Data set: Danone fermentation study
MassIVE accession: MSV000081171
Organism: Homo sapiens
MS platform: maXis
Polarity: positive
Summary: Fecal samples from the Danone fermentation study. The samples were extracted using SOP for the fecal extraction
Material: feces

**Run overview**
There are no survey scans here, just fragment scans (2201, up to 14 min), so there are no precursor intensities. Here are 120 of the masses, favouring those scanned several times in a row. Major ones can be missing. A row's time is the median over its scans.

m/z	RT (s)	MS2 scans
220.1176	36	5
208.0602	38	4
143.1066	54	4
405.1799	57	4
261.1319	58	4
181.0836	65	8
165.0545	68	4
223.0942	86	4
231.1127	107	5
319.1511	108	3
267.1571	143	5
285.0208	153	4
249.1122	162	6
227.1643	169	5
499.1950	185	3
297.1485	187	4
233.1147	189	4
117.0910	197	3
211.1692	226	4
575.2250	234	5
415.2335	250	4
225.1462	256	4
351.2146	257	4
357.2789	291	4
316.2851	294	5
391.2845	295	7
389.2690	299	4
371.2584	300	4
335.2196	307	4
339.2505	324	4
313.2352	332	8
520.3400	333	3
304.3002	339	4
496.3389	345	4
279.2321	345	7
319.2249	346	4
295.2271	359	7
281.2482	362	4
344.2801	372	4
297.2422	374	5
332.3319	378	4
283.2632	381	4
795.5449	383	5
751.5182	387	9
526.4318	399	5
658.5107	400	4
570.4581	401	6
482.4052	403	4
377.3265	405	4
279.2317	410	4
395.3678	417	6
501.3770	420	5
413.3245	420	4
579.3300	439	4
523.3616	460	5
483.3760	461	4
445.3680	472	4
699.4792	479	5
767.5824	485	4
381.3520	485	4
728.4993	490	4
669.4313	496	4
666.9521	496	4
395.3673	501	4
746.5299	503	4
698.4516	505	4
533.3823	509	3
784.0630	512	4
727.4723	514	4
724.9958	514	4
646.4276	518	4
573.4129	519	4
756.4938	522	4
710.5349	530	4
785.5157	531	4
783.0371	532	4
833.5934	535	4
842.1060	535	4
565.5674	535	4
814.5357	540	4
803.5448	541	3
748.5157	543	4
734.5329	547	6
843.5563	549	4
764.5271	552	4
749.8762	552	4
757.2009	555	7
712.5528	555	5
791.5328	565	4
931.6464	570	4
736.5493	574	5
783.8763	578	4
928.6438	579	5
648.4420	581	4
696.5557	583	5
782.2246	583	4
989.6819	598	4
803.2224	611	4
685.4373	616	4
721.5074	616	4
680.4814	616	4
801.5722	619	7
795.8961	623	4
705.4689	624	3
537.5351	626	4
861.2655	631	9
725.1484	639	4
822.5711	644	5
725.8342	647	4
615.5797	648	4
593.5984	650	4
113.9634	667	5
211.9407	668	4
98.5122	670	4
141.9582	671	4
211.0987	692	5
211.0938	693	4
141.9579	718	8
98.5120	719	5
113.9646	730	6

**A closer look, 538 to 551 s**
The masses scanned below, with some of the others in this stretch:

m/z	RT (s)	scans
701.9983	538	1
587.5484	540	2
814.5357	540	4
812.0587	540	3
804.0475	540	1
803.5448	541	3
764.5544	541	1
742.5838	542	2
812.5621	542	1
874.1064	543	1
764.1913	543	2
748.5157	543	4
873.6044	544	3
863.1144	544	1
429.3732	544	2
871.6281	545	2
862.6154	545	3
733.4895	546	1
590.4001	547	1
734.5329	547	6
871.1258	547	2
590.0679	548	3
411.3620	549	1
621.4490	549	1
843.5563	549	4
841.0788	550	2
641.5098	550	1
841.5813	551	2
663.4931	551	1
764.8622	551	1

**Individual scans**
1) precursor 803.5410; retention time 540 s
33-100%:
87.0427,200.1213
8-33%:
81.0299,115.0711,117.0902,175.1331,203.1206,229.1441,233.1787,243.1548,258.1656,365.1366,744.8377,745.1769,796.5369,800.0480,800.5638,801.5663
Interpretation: Ion formula probably C48H76NaO8+. A better scan would help confirm this.

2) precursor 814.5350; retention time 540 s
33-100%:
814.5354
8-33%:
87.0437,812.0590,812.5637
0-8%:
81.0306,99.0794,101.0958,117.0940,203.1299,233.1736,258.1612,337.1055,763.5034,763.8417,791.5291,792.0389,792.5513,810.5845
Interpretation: Small ions: 101.0958 C6H13O+, 87.0437 C4H7O2+.

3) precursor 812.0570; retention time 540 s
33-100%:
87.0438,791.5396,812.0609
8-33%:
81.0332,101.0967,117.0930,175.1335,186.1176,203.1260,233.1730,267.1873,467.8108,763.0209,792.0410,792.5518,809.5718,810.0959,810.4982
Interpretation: Small ions: 87.0438 C4H7O2+, 81.0332 C5H5O+.

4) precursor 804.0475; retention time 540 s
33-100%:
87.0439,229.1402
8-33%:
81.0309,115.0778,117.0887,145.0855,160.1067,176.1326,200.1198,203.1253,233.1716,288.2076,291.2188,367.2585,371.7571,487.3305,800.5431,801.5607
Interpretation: Small ions: 145.0855 C7H13O3+, 87.0439 C4H7O2+.

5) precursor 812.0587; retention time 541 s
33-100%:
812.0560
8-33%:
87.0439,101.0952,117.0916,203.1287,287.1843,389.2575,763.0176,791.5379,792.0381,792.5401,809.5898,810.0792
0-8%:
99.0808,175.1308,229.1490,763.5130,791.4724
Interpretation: Small ions: 99.0808 C6H11O+, 87.0439 C4H7O2+.

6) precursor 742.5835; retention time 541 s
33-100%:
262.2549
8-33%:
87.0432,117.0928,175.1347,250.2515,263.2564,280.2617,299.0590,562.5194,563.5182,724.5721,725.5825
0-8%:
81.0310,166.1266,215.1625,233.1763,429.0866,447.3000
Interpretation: Ion formula probably C42H80NO9+.

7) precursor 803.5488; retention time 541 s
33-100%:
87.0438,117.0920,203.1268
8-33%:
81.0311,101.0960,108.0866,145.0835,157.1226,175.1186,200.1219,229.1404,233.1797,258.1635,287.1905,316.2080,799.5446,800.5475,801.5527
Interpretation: Small ions: 157.1226 C9H17O2+, 101.0960 C6H13O+, 87.0438 C4H7O2+.

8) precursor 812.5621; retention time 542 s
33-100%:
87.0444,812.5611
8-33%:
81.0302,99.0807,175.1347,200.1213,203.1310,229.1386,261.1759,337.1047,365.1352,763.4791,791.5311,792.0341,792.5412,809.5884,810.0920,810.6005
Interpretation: Small ions: 99.0807 C6H11O+, 87.0444 C4H7O2+.

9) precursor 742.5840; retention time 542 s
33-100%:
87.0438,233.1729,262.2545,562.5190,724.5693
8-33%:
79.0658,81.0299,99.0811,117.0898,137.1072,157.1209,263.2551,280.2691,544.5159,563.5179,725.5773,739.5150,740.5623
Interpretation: Composition C42H80NO9+; not identified further. A better scan would help confirm this.

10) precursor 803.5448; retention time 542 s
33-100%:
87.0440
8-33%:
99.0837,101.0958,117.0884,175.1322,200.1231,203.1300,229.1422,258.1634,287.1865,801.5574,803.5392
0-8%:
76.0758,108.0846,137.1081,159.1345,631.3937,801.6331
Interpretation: Ion formula probably C48H76NaO8+. A better scan would help confirm this.
Fragment ions: 87.0440 = C4H7O2+; 101.0958 = C6H13O+; 175.1322 = C9H19O3+; 803.5392 = C48H76NaO8+ precursor

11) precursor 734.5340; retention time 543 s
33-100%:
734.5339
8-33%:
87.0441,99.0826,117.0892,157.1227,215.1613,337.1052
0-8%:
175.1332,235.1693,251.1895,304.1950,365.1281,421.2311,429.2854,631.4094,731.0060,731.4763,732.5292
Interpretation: Ion formula probably C44H73NNaO6+. This ion alone may not settle the call.

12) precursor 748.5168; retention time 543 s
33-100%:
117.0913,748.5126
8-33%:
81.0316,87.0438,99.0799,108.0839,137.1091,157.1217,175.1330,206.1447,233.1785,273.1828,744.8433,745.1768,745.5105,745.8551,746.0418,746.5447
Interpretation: Small ions: 157.1217 C9H17O2+, 117.0913 C6H13O2+, 99.0799 C6H11O+, 87.0438 C4H7O2+.

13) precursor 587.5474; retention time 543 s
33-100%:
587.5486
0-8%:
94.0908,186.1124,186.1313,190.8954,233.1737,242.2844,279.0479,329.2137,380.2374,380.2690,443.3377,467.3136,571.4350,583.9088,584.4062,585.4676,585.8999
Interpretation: Ion formula probably C36H72N2NaO2+. This ion alone may not settle the call.

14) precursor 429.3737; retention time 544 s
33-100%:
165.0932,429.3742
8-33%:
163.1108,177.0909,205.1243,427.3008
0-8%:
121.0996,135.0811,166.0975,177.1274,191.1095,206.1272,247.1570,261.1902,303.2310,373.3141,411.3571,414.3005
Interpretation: Composition C29H49O2+; not identified further. A better scan would help confirm this.

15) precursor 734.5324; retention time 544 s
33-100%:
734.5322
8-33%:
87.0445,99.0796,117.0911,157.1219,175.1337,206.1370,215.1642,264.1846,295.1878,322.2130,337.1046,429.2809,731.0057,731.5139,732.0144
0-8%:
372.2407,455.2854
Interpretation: Likely formula C44H73NO6 ([M+Na]+, ion C44H73NNaO6+). Class: Steroids and steroid derivatives. This ion alone may not settle the call.
Fragment ions: 87.0445 = C4H7O2+; 99.0796 = C6H11O+; 117.0911 = C6H13O2+; 157.1219 = C9H17O2+; 175.1337 = C9H19O3+; 215.1642 = C12H23O3+; 295.1878 = C15H28NaO4+; 322.2130 = C19H30O4+•; 337.1046 = C18H18NaO5+; 734.5322 = C44H73NNaO6+ precursor

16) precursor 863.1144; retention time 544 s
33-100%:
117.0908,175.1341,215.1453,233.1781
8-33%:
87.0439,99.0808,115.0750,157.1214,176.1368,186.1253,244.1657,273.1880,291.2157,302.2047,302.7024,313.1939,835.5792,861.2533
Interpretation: Small ions: 117.0908 C6H13O2+, 115.0750 C6H11O2+, 99.0808 C6H11O+, 87.0439 C4H7O2+.

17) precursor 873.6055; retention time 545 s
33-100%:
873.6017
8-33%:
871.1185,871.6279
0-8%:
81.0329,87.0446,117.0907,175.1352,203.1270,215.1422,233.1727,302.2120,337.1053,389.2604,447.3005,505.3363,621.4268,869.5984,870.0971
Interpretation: Small ions: 117.0907 C6H13O2+.

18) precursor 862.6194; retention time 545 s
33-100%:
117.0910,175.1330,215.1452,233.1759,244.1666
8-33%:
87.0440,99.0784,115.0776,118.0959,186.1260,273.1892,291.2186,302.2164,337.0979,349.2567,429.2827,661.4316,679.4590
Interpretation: Small ions: 117.0910 C6H13O2+, 87.0440 C4H7O2+.

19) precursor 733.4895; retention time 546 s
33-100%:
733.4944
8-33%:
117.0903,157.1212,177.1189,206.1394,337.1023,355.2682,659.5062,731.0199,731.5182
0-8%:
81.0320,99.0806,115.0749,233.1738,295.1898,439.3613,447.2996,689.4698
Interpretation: Small ions: 115.0749 C6H11O2+, 99.0806 C6H11O+.

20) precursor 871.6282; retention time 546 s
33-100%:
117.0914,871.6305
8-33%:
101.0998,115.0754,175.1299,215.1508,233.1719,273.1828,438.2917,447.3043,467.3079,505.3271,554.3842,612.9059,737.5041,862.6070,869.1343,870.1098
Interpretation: Small ions: 117.0914 C6H13O2+, 115.0754 C6H11O2+.

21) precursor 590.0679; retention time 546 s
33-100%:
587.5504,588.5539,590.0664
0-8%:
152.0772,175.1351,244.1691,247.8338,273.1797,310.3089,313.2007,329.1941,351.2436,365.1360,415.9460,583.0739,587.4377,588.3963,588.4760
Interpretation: Likely inorganic or metal-containing ion. A better scan would help confirm this.

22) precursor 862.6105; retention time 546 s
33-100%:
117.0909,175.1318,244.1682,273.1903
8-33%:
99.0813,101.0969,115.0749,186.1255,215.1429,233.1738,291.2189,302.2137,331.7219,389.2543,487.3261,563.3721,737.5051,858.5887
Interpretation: Small ions: 117.0909 C6H13O2+, 115.0749 C6H11O2+.

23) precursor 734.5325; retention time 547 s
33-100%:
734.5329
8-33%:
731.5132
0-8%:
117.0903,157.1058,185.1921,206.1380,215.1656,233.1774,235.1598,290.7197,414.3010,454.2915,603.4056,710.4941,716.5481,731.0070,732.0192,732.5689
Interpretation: Composition C44H73NNaO6+; not identified further. This ion alone may not settle the call.

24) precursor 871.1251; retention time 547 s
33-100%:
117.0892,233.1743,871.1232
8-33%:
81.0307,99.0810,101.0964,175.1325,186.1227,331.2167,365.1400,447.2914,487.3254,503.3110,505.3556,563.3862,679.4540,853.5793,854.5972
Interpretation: Small ions: 101.0964 C6H13O+.

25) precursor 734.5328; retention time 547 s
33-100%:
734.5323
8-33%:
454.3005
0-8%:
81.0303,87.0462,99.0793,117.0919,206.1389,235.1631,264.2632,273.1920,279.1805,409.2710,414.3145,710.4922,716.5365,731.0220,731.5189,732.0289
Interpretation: Composition C44H73NNaO6+; not identified further. This ion alone may not settle the call.

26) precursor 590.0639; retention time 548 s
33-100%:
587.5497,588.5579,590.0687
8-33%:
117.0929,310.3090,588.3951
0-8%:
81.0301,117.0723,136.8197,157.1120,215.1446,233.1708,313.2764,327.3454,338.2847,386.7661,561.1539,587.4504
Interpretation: Likely inorganic or metal-containing ion.

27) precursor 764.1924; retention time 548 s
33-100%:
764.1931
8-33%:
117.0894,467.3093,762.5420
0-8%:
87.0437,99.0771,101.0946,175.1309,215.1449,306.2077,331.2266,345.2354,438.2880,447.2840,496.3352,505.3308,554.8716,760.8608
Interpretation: Small ions: 87.0437 C4H7O2+.

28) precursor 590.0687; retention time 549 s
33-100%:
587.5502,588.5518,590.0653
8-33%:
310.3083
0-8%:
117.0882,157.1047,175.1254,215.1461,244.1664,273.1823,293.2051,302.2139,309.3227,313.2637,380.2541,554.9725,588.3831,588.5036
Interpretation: Likely inorganic or metal-containing ion.

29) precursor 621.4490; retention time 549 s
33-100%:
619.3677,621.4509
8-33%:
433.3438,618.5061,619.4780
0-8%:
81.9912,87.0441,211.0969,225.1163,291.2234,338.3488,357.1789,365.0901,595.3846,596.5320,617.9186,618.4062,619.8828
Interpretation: Ion formula probably C38H62NaO5+. This ion alone may not settle the call.

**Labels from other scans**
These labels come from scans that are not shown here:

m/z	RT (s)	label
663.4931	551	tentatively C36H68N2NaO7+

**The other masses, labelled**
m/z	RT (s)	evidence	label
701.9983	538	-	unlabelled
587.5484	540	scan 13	tentatively C36H72N2NaO2+
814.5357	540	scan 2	unlabelled
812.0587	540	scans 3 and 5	unlabelled
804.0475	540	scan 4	unlabelled
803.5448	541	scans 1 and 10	tentatively C48H76NaO8+
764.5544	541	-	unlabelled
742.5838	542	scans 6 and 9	tentatively C42H80NO9+
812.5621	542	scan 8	unlabelled
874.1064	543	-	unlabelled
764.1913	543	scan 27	unlabelled
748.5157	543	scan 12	unlabelled
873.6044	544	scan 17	unlabelled
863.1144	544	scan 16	unlabelled
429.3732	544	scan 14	probably C29H49O2+
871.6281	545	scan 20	unlabelled
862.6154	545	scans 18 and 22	unlabelled
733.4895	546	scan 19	unlabelled
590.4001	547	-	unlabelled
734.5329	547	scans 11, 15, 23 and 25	probably C44H73NO6 [M+Na]+
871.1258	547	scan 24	unlabelled
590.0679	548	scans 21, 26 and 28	probably an inorganic or metal-containing ion
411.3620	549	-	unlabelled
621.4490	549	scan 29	tentatively C38H62NaO5+
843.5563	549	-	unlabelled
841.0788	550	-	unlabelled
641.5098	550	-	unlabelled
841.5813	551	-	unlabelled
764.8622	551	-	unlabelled